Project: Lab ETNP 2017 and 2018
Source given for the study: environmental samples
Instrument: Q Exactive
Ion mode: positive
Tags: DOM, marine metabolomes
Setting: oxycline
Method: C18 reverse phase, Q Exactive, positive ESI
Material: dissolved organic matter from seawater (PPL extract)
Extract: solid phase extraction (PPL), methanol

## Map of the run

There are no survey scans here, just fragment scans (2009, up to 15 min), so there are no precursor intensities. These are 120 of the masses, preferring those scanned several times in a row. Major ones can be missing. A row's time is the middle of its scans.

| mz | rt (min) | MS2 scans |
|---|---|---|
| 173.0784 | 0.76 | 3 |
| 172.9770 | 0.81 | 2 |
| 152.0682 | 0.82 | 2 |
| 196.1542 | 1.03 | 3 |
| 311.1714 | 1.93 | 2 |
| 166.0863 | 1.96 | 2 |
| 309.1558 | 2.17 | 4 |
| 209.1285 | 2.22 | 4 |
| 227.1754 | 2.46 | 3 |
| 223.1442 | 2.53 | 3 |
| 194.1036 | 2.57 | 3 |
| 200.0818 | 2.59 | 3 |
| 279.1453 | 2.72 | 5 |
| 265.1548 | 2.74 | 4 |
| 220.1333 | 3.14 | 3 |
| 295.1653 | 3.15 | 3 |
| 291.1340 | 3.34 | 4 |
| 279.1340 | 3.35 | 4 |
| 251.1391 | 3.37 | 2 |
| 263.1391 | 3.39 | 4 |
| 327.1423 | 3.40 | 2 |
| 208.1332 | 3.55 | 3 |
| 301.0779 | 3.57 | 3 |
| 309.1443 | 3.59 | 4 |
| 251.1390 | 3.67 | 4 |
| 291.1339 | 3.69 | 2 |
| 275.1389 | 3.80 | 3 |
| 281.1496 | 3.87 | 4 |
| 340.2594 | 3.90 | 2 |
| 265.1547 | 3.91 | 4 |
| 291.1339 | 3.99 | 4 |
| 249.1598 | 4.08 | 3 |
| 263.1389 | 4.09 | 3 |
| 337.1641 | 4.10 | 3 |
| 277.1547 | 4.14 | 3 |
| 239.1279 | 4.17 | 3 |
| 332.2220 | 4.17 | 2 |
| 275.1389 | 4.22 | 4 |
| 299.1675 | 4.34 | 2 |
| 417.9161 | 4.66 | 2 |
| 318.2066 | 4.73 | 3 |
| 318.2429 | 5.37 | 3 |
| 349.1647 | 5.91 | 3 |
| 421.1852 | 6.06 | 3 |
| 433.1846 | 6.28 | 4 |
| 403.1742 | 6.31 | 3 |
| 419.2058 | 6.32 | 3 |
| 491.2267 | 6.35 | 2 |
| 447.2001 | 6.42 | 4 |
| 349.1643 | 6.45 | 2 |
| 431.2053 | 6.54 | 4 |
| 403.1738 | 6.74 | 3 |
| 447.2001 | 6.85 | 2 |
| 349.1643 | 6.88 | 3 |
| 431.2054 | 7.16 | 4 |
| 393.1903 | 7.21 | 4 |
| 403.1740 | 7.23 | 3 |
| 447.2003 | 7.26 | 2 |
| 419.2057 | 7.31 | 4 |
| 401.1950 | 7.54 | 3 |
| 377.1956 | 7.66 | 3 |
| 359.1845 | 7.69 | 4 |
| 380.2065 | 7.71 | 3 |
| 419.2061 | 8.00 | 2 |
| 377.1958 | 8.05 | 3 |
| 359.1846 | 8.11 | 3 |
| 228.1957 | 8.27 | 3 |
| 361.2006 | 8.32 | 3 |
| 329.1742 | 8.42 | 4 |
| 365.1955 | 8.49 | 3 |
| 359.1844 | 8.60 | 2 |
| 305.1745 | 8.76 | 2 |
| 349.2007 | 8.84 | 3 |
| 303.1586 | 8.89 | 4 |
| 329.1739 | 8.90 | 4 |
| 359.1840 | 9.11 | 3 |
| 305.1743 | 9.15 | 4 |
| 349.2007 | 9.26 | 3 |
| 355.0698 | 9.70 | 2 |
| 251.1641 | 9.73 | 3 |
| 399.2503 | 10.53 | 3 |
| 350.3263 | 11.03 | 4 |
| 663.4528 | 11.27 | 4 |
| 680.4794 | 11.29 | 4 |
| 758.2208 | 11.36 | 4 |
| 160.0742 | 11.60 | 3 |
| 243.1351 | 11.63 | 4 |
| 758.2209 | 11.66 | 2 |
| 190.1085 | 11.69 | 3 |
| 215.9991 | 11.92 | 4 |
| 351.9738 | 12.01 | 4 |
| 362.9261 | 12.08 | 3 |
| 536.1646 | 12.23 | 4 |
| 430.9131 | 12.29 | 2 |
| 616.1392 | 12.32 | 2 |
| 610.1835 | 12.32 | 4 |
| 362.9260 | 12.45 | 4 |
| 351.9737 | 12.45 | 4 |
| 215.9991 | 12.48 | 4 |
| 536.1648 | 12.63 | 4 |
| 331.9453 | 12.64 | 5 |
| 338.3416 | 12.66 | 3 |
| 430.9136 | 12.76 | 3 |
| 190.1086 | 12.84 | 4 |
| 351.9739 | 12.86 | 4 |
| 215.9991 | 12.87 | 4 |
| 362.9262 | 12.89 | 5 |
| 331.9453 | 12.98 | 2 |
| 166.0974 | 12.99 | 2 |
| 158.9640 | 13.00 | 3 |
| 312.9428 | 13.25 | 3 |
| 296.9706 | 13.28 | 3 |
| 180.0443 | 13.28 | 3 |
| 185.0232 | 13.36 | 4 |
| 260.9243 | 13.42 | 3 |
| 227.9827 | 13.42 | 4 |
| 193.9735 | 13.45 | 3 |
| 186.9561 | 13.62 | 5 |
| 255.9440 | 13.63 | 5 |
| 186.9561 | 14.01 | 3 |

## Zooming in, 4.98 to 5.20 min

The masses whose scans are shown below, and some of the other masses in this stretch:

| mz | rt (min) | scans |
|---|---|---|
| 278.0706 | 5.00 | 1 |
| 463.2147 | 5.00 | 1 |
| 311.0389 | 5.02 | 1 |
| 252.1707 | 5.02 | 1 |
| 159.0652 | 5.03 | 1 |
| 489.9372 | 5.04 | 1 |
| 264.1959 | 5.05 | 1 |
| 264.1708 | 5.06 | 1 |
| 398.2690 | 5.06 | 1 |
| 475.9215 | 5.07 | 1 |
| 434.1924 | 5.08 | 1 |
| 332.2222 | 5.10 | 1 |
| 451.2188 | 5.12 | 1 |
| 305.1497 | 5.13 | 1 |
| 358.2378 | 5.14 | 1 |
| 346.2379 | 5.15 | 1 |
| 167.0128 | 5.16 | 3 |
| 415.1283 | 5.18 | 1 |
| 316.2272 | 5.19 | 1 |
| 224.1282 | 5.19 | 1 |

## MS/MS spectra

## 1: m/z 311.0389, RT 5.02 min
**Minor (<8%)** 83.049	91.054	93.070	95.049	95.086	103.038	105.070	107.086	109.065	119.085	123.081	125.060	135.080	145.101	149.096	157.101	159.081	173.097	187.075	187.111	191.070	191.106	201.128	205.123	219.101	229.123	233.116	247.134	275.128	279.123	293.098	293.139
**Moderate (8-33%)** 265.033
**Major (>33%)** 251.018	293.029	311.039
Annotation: Precursor loses H2O to 293.029, CH2O2 to 265.033, C2H4O2 to 251.018. Ranked ion formulas (unconfirmed): C13H11O9+ 0.63; C13H16BrN2O2+ 0.36. Top candidate: [M+H]+ of C13H10O9. Under C13H11O9+: assigned ions: 293.029 C13H9O8+, 265.033 C12H9O7+, 251.018 C11H7O7+.

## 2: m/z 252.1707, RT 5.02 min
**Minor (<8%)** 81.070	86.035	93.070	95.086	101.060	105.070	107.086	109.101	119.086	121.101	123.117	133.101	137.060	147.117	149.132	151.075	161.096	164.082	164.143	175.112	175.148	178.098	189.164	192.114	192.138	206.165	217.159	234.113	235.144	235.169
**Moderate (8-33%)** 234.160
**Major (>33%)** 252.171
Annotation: Likely formula C13H21N3O2 ([M+H]+, ion C13H22N3O2+).
Peak assignments:
252.171 = C13H22N3O2+ precursor
235.144 = C13H19N2O2+ (NH3 lost)
234.160 = C13H20N3O+ (H2O lost)
178.098 = C9H12N3O+ (C4H10O lost)
175.112 = C12H15O+ (CH7N3O lost)
164.143 = C11H18N+ (C2H4N2O2 lost)
164.082 = C8H10N3O+ (C5H12O lost)
151.075 = C9H11O2+
147.117 = C11H15+
133.101 = C10H13+
119.086 = C9H11+
107.086 = C8H11+
101.060 = C5H9O2+

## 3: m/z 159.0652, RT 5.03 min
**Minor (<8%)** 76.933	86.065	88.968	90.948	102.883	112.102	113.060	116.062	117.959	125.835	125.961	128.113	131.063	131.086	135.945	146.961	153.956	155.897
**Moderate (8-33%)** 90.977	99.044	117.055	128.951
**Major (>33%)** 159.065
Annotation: Tentative composition C7H11O4+.

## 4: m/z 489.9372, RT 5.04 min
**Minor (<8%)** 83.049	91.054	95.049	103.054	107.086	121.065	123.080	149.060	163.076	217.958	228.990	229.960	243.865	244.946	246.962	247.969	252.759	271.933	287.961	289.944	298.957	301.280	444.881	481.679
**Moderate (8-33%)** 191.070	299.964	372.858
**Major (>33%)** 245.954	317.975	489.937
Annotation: Likely inorganic or metal-containing ion.

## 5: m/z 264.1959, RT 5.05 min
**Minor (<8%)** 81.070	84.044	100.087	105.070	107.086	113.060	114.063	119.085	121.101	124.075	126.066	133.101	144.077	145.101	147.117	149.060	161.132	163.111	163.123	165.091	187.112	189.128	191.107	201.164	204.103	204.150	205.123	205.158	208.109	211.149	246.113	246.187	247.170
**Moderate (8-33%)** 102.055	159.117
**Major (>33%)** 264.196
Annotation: Composition C16H26NO2+; not identified further.
Peak assignments:
264.196 = C16H26NO2+ precursor
247.170 = C16H23O2+ (NH3 lost)
211.149 = C16H19+ (2 H2O + NH3 lost)
205.123 = C13H17O2+ (C3H9N lost)
204.150 = C14H20O+•
201.164 = C15H21+ (CH5NO2 lost)
191.107 = C12H15O2+ (C4H11N lost)
189.128 = C13H17O+ (C3H9NO lost)
187.112 = C13H15O+
165.091 = C10H13O2+ (C6H13N lost)
163.111 = C11H15O+
161.132 = C12H17+
159.117 = C12H15+
149.060 = C9H9O2+
147.117 = C11H15+
145.101 = C11H13+
133.101 = C10H13+
124.075 = C7H10NO+
121.101 = C9H13+
119.085 = C9H11+
113.060 = C6H9O2+
107.086 = C8H11+
105.070 = C8H9+
102.055 = C4H8NO2+
84.044 = C4H6NO+
81.070 = C6H9+

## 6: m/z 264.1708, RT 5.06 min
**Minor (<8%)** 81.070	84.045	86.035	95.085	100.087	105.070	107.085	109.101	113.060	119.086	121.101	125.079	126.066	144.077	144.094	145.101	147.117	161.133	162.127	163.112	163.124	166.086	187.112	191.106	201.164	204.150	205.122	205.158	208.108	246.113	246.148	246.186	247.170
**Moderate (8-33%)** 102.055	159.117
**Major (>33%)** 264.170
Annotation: Composition C14H22N3O2+; not identified further. Another ion of the same compound would help confirm this.
Peak assignments:
264.170 = C14H22N3O2+ precursor
208.108 = C10H14N3O2+ (C4H8 lost)
205.122 = C13H17O2+ (CH5N3 lost)
204.150 = C12H18N3+ (C2H4O2 lost)
187.112 = C13H15O+ (CH7N3O lost)
163.124 = C10H15N2+
163.112 = C11H15O+
161.133 = C12H17+
159.117 = C12H15+
145.101 = C11H13+
144.077 = C5H10N3O2+
126.066 = C5H8N3O+
121.101 = C9H13+
119.086 = C9H11+
109.101 = C8H13+
107.085 = C8H11+
105.070 = C8H9+
102.055 = C4H8NO2+
100.087 = C4H10N3+
84.045 = C4H6NO+

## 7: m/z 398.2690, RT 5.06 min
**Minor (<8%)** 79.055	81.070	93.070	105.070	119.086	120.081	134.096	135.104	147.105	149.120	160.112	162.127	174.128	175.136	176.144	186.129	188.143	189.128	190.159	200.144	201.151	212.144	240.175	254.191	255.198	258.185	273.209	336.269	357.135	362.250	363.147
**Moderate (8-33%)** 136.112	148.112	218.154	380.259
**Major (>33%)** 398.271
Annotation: Tentative composition C25H36NO3+.
Peak assignments:
398.271 = C25H36NO3+ precursor
380.259 = C25H34NO2+ (H2O lost)
336.269 = C24H34N+ (CH2O3 lost)
258.185 = C17H24NO+
255.198 = C18H25N+•
240.175 = C17H22N+
218.154 = C14H20NO+
212.144 = C15H18N+
200.144 = C14H18N+
190.159 = C13H20N+
188.143 = C13H18N+
186.129 = C13H16N+
176.144 = C12H18N+
174.128 = C12H16N+
162.127 = C11H16N+
160.112 = C11H14N+
148.112 = C10H14N+
136.112 = C9H14N+
135.104 = C9H13N+•
134.096 = C9H12N+
120.081 = C8H10N+
119.086 = C9H11+
105.070 = C8H9+
93.070 = C7H9+
81.070 = C6H9+
79.055 = C6H7+

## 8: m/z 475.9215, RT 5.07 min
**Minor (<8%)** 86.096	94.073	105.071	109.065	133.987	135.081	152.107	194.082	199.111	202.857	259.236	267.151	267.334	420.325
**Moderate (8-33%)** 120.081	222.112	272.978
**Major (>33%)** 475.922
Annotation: Small ions: 135.081 C9H11O+, 120.081 C8H10N+, 109.065 C7H9O+, 86.096 C5H12N+.

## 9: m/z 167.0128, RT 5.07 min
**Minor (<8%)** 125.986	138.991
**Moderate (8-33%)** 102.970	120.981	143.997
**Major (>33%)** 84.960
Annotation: Likely inorganic or metal-containing ion.

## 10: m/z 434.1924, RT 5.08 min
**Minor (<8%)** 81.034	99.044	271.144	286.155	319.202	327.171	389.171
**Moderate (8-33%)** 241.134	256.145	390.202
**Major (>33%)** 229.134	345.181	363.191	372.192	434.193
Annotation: Precursor loses CO2 to 390.202. Ranked ion formulas (unconfirmed): C21H28N3O7+ 0.74. Top candidate: [M+H]+ of C21H27N3O7. Under C21H28N3O7+: fragment formulas: 390.202 C20H28N3O5+, 389.171 C20H25N2O6+, 372.192 C20H26N3O4+, 363.191 C19H27N2O5+, 345.181 C19H25N2O4+, 256.145 C15H18N3O+, 241.134 C15H17N2O+, 229.134 C14H17N2O+.

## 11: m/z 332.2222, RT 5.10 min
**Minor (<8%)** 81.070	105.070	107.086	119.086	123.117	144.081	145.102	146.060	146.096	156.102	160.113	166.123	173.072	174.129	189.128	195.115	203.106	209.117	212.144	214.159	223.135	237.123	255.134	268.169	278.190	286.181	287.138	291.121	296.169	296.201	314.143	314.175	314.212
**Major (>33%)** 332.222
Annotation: Composition C20H30NO3+; not identified further.
Peak assignments:
332.222 = C20H30NO3+ precursor
314.212 = C20H28NO2+ (H2O lost)
296.201 = C20H26NO+ (2 H2O lost)
286.181 = C18H24NO2+ (C2H6O lost)
278.190 = C20H24N+ (3 H2O lost)
268.169 = C18H22NO+
214.159 = C15H20N+
212.144 = C15H18N+
209.117 = C12H17O3+
203.106 = C13H15O2+
189.128 = C13H17O+
166.123 = C10H16NO+
160.113 = C11H14N+
156.102 = C8H14NO2+
146.096 = C10H12N+
146.060 = C9H8NO+
145.102 = C11H13+
144.081 = C10H10N+
123.117 = C9H15+
119.086 = C9H11+
107.086 = C8H11+
105.070 = C8H9+
81.070 = C6H9+

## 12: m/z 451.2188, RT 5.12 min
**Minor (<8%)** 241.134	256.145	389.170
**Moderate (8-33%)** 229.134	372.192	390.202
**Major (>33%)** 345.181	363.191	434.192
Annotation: Tentative composition C21H31N4O7+.
Peak assignments:
434.192 = C21H28N3O7+ (NH3 lost)
390.202 = C20H28N3O5+ (CH3NO2 lost)
372.192 = C20H26N3O4+ (CH5NO3 lost)
363.191 = C19H27N2O5+ (C2H4N2O2 lost)
345.181 = C19H25N2O4+
256.145 = C15H18N3O+
229.134 = C14H17N2O+

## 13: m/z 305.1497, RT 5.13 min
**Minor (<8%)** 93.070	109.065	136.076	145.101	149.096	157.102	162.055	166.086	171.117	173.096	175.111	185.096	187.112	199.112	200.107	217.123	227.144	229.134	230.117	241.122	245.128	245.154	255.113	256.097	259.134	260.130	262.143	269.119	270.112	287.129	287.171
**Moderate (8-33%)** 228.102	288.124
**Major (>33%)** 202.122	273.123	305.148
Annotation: Tentative composition C16H21N2O4+.
Peak assignments:
305.148 = C16H21N2O4+ precursor
288.124 = C16H18NO4+ (NH3 lost)
273.123 = C15H17N2O3+ (CH4O lost)
270.112 = C16H16NO3+ (H2O + NH3 lost)
262.143 = C15H20NO3+ (HNCO lost)
256.097 = C15H14NO3+
255.113 = C15H15N2O2+
245.128 = C14H17N2O2+ (C2H4O2 lost)
230.117 = C14H16NO2+ (C2H5NO2 lost)
229.134 = C14H17N2O+ (C2H4O3 lost)
228.102 = C14H14NO2+ (C2H7NO2 lost)
217.123 = C14H17O2+ (C2H4N2O2 lost)
202.122 = C13H16NO+
200.107 = C13H14NO+
199.112 = C14H15O+
187.112 = C13H15O+
185.096 = C13H13O+
175.111 = C12H15O+
173.096 = C12H13O+
171.117 = C13H15+
166.086 = C9H12NO2+
162.055 = C9H8NO2+
157.102 = C12H13+
149.096 = C10H13O+
145.101 = C11H13+
136.076 = C8H10NO+
109.065 = C7H9O+
93.070 = C7H9+

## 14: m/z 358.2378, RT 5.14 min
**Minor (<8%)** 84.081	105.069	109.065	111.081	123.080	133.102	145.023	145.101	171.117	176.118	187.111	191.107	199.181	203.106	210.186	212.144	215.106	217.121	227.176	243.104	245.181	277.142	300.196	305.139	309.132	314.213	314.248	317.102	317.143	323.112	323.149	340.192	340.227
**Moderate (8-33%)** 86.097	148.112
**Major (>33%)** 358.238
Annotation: Tentative composition C22H32NO3+.
Peak assignments:
358.238 = C22H32NO3+ precursor
340.227 = C22H30NO2+ (H2O lost)
314.248 = C21H32NO+ (CO2 lost)
300.196 = C19H26NO2+ (C3H6O lost)
215.106 = C14H15O2+
212.144 = C15H18N+
210.186 = C13H24NO+
191.107 = C12H15O2+
187.111 = C13H15O+
171.117 = C13H15+
148.112 = C10H14N+
145.101 = C11H13+
133.102 = C10H13+
123.080 = C8H11O+
111.081 = C7H11O+
109.065 = C7H9O+
105.069 = C8H9+
86.097 = C5H12N+
84.081 = C5H10N+

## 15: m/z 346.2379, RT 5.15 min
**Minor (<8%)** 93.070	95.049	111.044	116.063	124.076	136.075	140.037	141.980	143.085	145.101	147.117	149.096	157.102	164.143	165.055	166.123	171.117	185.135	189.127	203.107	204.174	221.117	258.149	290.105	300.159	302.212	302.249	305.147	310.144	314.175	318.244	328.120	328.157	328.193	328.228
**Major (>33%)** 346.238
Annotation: Composition C21H32NO3+; not identified further.
Structure candidates for C21H31NO3 [M+H]+, most likely first:
0.15 CC12CCC3C(CC4(O)C5CCN4CCC35C)C1CC1OC(=O)CC12
0.14 Samandaridine, CC12CCC3C(CCC4CC5NCC(O5)C43C)C1CC1OC(=O)CC12
0.07 CC12CCC3C(CCC4CC5NCC(O5)C43C)C1C1OC(=O)CC1C2
0.64 something else
Peak assignments:
346.238 = C21H32NO3+ precursor
328.228 = C21H30NO2+ (H2O lost)
302.249 = C20H32NO+ (CO2 lost)
302.212 = C19H28NO2+ (C2H4O lost)
258.149 = C16H20NO2+ (C5H12O lost)
221.117 = C13H17O3+
204.174 = C14H22N+
203.107 = C13H15O2+
189.127 = C13H17O+
171.117 = C13H15+
166.123 = C10H16NO+
165.055 = C9H9O3+
164.143 = C11H18N+
157.102 = C12H13+
149.096 = C10H13O+
147.117 = C11H15+
145.101 = C11H13+
143.085 = C11H11+
136.075 = C8H10NO+
124.076 = C7H10NO+
116.063 = C9H8+•
111.044 = C6H7O2+
95.049 = C6H7O+
93.070 = C7H9+

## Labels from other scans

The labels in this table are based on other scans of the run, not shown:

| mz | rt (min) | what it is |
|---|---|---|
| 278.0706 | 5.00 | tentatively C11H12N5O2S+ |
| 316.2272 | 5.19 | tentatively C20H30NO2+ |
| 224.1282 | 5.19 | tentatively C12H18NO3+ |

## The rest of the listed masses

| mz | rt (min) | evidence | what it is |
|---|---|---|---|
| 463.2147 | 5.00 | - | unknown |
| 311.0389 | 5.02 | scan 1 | unknown |
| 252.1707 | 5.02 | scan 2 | probably C13H21N3O2 [M+H]+ |
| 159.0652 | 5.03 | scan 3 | tentatively C7H11O4+ |
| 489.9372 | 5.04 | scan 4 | probably an inorganic or metal-containing ion |
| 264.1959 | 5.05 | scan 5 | C16H26NO2+ |
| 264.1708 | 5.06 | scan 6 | probably C14H22N3O2+ |
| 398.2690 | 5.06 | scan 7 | tentatively C25H36NO3+ |
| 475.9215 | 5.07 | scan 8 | unknown |
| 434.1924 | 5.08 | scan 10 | unknown |
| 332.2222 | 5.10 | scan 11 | C20H30NO3+ |
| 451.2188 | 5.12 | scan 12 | tentatively C21H31N4O7+ |
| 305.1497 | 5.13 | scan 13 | tentatively C16H21N2O4+ |
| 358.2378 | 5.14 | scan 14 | tentatively C22H32NO3+ |
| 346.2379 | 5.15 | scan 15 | C21H32NO3+ |
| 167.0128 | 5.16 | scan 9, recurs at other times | probably an inorganic or metal-containing ion (perhaps background, or a peak's tail) |
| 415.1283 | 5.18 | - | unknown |